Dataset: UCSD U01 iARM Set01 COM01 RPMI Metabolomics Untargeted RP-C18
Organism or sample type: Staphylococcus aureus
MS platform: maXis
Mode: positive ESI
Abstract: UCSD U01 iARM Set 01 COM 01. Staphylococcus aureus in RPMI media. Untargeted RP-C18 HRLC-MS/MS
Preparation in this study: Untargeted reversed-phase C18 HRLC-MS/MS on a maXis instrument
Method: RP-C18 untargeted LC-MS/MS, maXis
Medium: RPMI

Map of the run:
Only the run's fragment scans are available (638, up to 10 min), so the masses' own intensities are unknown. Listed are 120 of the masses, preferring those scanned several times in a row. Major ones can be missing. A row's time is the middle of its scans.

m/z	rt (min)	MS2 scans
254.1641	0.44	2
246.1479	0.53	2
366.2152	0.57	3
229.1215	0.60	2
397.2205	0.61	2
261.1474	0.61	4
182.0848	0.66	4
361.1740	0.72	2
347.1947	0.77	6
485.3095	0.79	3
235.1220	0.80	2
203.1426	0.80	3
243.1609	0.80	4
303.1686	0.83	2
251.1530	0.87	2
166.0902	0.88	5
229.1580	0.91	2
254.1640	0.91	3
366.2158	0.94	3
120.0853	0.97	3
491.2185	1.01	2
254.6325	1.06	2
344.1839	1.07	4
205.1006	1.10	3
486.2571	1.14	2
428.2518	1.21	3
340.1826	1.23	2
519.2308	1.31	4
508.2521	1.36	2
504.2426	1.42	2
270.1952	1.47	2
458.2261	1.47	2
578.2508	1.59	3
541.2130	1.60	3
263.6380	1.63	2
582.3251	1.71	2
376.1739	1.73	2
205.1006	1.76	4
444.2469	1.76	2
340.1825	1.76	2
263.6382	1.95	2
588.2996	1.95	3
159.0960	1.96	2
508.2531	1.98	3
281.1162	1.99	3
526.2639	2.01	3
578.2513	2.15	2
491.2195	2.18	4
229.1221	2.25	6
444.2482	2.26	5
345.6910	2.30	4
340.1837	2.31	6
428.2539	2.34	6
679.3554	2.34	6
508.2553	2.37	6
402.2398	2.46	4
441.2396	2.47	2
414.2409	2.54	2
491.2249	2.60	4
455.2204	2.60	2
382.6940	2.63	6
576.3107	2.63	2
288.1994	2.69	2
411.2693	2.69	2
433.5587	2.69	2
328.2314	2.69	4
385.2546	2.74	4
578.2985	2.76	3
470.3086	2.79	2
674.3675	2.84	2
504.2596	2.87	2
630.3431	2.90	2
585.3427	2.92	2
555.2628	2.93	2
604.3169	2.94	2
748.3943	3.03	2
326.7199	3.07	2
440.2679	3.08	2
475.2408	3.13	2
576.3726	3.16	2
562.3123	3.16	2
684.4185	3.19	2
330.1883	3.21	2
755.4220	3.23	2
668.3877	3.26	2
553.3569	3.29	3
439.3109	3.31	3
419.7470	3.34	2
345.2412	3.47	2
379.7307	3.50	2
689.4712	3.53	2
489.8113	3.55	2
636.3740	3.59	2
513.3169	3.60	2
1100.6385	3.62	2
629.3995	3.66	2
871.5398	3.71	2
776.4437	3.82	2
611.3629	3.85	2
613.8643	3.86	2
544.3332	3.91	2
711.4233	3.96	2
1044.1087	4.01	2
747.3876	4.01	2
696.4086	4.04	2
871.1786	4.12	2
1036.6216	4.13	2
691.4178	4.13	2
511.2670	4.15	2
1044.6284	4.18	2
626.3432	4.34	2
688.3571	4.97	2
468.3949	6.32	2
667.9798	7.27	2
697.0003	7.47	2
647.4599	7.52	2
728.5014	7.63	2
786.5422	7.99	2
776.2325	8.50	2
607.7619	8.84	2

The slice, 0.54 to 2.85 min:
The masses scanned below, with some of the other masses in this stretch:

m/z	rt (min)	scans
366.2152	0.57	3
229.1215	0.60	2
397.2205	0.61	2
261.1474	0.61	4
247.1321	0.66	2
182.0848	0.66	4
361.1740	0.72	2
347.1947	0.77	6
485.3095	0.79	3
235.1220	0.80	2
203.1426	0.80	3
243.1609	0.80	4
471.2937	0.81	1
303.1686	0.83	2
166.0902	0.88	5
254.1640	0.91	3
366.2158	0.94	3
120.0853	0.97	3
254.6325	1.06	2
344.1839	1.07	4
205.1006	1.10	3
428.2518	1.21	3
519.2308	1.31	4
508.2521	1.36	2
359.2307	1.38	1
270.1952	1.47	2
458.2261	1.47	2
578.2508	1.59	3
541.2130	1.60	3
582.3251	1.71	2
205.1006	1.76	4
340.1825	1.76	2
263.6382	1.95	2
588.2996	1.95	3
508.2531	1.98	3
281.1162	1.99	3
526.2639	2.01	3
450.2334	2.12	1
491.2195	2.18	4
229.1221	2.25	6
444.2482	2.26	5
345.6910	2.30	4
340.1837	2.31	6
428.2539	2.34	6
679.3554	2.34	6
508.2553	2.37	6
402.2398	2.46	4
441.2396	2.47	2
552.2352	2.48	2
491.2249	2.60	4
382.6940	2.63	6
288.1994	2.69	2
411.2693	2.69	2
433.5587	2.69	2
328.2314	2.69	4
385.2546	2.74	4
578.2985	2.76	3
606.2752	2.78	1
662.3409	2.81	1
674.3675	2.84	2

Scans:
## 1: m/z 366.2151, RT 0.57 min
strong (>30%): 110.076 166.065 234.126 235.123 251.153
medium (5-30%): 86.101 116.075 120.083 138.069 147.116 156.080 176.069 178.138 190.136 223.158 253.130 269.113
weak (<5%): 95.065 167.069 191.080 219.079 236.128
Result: Ion C17H28N5O4+, likely [M+H]+ of C17H27N5O4; structure open. A better scan would help confirm this. Estimated probability 0.91.
Chance of each structure for C17H27N5O4 [M+H]+:
- CC(C)CC(N)C(=O)NC(Cc1cnc[nH]1)C(=O)N1CCCC1C(=O)O, p=0.42
- CCC(C)C(N)C(=O)NC(Cc1cnc[nH]1)C(=O)N1CCCC1C(=O)O, p=0.10
- not listed, p=0.48
Fragment ions:
- 147.116 C11H15+
- 156.080 C11H10N+
- 166.065 C12H8N+
- 235.123 C16H15N2+
- 251.153 C12H19N4O2+ (C5H9NO2 lost)
- 253.130 C11H17N4O3+ (C6H11NO lost)

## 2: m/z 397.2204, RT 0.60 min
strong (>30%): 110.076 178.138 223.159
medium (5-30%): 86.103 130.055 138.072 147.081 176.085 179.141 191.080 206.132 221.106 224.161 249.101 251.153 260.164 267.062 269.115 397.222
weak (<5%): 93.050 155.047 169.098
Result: Tentative composition C17H29N6O5+.

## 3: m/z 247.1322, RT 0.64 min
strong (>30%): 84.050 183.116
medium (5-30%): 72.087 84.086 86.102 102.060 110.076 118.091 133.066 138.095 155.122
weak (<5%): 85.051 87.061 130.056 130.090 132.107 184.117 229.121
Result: Tentative composition C15H19O3+. The call may need more than this one scan. Much of the strong signal is not assigned to this ion.

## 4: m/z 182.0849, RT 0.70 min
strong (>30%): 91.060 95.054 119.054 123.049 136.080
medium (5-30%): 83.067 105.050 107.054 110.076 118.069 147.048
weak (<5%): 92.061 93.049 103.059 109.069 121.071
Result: Losses from the precursor: CH2O2 to 136.080, C2H5NO2 to 107.054. Formula: undetermined. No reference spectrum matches.

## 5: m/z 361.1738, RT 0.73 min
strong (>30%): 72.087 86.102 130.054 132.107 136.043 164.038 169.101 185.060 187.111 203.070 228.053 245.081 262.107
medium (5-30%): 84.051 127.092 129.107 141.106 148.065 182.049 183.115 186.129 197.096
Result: Reads as calcium adduct ion (CaC16H33O4S+). Estimated probability 0.52.

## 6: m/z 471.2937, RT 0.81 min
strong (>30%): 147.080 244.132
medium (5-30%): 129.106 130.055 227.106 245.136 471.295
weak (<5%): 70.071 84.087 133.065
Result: Tentative composition C21H39N6O6+. Estimated probability 0.80.
Fragment ions:
- 147.080 C10H11O+
- 471.295 precursor

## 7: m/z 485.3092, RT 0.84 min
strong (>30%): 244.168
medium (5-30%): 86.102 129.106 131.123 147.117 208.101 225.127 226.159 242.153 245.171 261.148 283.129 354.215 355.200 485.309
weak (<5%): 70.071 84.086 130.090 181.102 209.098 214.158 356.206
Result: Ion C22H41N6O6+, likely [M+H]+ of C22H40N6O6; structure open. Estimated probability 0.78.
Fragment ions:
- 147.117 C11H15+
- 225.127 C16H17O+
- 226.159 C16H20N+
- 242.153 C16H20NO+
- 283.129 C13H19N2O5+
- 485.309 precursor

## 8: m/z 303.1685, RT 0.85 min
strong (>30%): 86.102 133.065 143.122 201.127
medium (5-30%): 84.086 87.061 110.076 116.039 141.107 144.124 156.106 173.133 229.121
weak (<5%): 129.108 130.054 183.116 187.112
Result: Tentative composition C12H23N4O5+. The call may need more than this one scan. Much of the strong signal is not assigned to this ion.

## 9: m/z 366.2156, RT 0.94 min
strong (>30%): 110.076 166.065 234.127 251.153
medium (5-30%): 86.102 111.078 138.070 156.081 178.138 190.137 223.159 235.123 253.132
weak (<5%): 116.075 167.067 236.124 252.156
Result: Tentative composition C17H28N5O4+. The call may need more than this one scan. Estimated probability 0.61.
Chance of each structure for C17H27N5O4 [M+H]+:
- CCC(C)C(NC(=O)C1CCCN1)C(=O)NC(Cc1cnc[nH]1)C(=O)O, p=0.10
- CC(C)CC(NC(=O)C1CCCN1)C(=O)NC(Cc1cnc[nH]1)C(=O)O, p=0.04
- not listed, p=0.86
Fragment ions:
- 156.081 C11H10N+
- 166.065 C12H8N+
- 235.123 C16H15N2+
- 251.153 C12H19N4O2+ (C5H9NO2 lost)

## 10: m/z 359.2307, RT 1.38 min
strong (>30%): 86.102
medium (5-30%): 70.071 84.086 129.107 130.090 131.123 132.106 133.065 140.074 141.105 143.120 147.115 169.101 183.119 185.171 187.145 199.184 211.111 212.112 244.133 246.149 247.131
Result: Tentative composition C16H31N4O5+. The call may need more than this one scan. Much of the strong signal is not assigned to this ion.

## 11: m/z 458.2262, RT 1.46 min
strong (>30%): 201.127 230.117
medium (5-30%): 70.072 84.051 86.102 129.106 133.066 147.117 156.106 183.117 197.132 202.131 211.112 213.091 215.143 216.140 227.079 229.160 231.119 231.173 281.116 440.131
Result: Formula candidates: C18H36NO12+, score 0.19. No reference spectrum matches.

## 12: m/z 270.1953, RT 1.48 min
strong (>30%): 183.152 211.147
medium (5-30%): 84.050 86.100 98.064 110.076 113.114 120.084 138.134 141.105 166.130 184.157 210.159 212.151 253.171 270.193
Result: Tentative composition C12H24N5O2+. A better scan would help confirm this. Much of the strong signal is not assigned to this ion.

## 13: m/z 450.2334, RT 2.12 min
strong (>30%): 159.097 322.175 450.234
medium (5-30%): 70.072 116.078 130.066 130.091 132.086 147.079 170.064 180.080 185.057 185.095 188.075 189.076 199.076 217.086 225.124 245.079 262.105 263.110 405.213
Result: Ion C19H33N5NaO6+, likely [M+Na]+ of C19H33N5O6; structure open. A better scan would help confirm this. Estimated probability 0.80.
Chance of each structure for C19H33N5O6 [M+Na]+:
- CC(C)CC(NC(=O)C(C)N)C(=O)N1CCCC1C(=O)NC(CCC(N)=O)C(=O)O (in silico), p=0.10
- CCC(C)C(NC(=O)C(C)N)C(=O)N1CCCC1C(=O)NC(CCC(N)=O)C(=O)O (in silico), p=0.03
- not listed, p=0.87
Fragment ions:
- 130.066 C9H8N+
- 199.076 C13H11O2+
- 263.110 C10H16N4NaO3+ (C9H17NO3 lost)
- 405.213 C18H30N4NaO5+ (CH3NO lost)
- 450.234 precursor

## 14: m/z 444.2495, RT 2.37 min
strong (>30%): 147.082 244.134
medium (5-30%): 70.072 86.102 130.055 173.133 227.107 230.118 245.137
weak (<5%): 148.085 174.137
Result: Ion C19H34N5O7+, likely [M+H]+ of C19H33N5O7; structure open. A better scan would help confirm this. Estimated probability 0.90.
Chance of each structure for C19H33N5O7 [M+H]+:
- CCC(C)C(NC(=O)C(N)CO)C(=O)N1CCCC1C(=O)NC(CCC(N)=O)C(=O)O (in silico), p=0.10
- CC(C)CC(NC(=O)C(N)CO)C(=O)N1CCCC1C(=O)NC(CCC(N)=O)C(=O)O (in silico), p=0.05
- not listed, p=0.85
Fragment ions:
- 147.082 C10H11O+
- 173.133 C13H17+
- 227.107 C15H15O2+
- 230.118 C14H16NO2+
- 244.134 C15H18NO2+

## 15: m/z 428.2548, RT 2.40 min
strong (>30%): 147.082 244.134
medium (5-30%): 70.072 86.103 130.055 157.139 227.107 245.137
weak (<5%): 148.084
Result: Tentative composition C19H34N5O6+. Much of the strong signal is not assigned to this ion.

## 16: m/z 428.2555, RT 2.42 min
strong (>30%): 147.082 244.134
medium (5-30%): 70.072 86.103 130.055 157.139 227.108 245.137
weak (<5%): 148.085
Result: Tentative composition C19H34N5O6+. Much of the strong signal is not assigned to this ion.

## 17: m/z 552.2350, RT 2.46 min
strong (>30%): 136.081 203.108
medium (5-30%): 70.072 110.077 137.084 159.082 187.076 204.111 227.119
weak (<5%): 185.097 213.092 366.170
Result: Ion C24H34N5O10+, likely [M+H]+ of C24H33N5O10; structure open. A better scan would help confirm this. Estimated probability 0.74.
Chance of each structure for C24H33N5O10 [M+H]+:
- CC(NC(=O)C(N)CC(=O)O)C(=O)NC(Cc1ccc(O)cc1)C(=O)N1CCCC1C(=O)NC(CO)C(=O)O, p=0.39
- not listed, p=0.61
Fragment ions:
- 159.082 C11H11O+
- 187.076 C12H11O2+
- 203.108 C13H15O2+
- 213.092 C14H13O2+
- 227.119 C14H15N2O+

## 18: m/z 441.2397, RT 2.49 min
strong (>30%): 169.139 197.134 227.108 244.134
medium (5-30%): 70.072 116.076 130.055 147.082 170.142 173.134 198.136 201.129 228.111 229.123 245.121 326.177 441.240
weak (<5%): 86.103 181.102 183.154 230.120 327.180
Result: Tentative composition C20H33N4O7+. The call may need more than this one scan. Estimated probability 0.56.
Fragment ions:
- 147.082 C10H11O+
- 173.134 C13H17+
- 181.102 C14H13+
- 197.134 C15H17+
- 201.129 C14H17O+
- 227.108 C15H15O2+
- 229.123 C15H17O2+
- 230.120 C14H16NO2+
- 244.134 C15H18NO2+ (C5H15N3O5 lost)

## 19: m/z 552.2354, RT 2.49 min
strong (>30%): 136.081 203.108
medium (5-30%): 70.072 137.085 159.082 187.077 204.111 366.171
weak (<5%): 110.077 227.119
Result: Ion C24H34N5O10+, likely [M+H]+ of C24H33N5O10; structure open. A better scan would help confirm this. Estimated probability 0.71.
Chance of each structure for C24H33N5O10 [M+H]+:
- CC(NC(=O)C(N)CC(=O)O)C(=O)NC(Cc1ccc(O)cc1)C(=O)N1CCCC1C(=O)NC(CO)C(=O)O, p=0.39
- not listed, p=0.61
Fragment ions:
- 159.082 C11H11O+
- 187.077 C12H11O2+
- 203.108 C13H15O2+
- 227.119 C14H15N2O+
- 366.171 C22H24NO4+ (C2H10N4O6 lost)

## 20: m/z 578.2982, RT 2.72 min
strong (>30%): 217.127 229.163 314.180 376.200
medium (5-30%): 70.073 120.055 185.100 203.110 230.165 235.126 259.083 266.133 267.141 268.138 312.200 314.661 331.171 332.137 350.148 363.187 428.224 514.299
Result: Formula candidates: C27H48NO10S+, score 0.11. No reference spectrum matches.

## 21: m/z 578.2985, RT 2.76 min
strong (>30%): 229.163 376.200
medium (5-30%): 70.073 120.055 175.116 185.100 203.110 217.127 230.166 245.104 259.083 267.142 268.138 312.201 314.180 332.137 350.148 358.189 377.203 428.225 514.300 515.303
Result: Tentative composition C24H44N5O11+. This ion alone may not settle the call.

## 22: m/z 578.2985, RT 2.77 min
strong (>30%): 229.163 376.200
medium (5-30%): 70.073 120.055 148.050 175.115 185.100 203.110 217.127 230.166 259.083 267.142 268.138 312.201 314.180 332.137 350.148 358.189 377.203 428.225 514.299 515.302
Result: Tentative composition C24H44N5O11+. This ion alone may not settle the call.

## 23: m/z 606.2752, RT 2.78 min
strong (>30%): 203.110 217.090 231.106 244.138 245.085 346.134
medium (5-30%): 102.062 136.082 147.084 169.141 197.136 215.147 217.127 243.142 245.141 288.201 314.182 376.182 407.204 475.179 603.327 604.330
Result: Formula candidates: C31H44NO9S+, score 0.10. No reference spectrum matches.

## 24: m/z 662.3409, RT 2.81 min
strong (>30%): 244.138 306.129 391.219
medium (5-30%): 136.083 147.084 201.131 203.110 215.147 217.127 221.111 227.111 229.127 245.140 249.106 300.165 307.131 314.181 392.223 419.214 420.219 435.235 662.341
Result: Formula candidates: C41H48N3O3S+, score 0.09. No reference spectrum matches.

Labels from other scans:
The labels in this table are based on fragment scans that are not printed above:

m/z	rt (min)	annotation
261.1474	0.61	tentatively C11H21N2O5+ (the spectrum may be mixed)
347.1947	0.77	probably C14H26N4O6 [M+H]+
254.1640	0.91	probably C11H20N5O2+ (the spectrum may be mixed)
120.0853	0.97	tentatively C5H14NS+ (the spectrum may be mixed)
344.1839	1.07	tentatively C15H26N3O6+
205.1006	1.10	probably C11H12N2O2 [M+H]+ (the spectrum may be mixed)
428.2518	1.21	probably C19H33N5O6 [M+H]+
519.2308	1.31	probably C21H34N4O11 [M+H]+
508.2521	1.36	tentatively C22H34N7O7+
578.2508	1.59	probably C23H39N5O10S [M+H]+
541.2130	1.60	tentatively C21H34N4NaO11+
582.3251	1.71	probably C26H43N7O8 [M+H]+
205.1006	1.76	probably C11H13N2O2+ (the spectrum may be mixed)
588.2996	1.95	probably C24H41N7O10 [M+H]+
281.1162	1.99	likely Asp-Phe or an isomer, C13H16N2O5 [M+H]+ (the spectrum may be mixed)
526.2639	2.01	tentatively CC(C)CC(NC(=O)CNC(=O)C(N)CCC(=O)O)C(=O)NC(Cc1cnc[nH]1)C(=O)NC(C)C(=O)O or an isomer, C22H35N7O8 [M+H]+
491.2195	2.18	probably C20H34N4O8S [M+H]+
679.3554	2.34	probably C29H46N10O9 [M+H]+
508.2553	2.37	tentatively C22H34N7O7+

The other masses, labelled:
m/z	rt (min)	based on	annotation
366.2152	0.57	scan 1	probably C17H27N5O4 [M+H]+
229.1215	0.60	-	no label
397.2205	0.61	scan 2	tentatively C17H29N6O5+
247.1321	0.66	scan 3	tentatively C15H19O3+ (the spectrum may be mixed)
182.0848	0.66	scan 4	no label
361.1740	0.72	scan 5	probably a calcium adduct ion
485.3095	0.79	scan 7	probably C22H40N6O6 [M+H]+
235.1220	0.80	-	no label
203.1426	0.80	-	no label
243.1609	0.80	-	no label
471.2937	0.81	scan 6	tentatively C21H39N6O6+
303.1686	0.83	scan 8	tentatively C12H23N4O5+ (the spectrum may be mixed)
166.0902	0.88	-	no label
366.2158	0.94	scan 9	tentatively C17H28N5O4+
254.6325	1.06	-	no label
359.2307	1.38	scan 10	tentatively C16H31N4O5+ (the spectrum may be mixed)
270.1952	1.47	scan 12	tentatively C12H24N5O2+ (the spectrum may be mixed)
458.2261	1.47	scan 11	no label
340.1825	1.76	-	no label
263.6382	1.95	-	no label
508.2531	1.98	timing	probably [M+H-H2O]+ of the molecule that gives 526.2639 (C22H35N7O8)
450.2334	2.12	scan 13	probably C19H33N5O6 [M+Na]+
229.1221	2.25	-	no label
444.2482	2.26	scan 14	probably C19H33N5O7 [M+H]+
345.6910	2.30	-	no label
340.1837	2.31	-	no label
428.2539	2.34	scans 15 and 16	tentatively C19H34N5O6+ (the spectrum may be mixed)
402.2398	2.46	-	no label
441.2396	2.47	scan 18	tentatively C20H33N4O7+
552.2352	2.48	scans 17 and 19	probably C24H33N5O10 [M+H]+
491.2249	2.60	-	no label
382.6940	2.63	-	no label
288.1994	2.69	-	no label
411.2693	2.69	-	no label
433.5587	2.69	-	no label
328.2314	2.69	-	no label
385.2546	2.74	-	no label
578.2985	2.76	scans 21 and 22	tentatively C24H44N5O11+
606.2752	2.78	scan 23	no label
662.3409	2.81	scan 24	no label
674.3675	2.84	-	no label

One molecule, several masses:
- At 2.01 min, 2 masses probably come from one molecule, tentatively CC(C)CC(NC(=O)CNC(=O)C(N)CCC(=O)O)C(=O)NC(Cc1cnc[nH]1)C(=O)NC(C)C(=O)O or an isomer (C22H35N7O8): 526.2639 [M+H]+ and 508.2531 [M+H-H2O]+.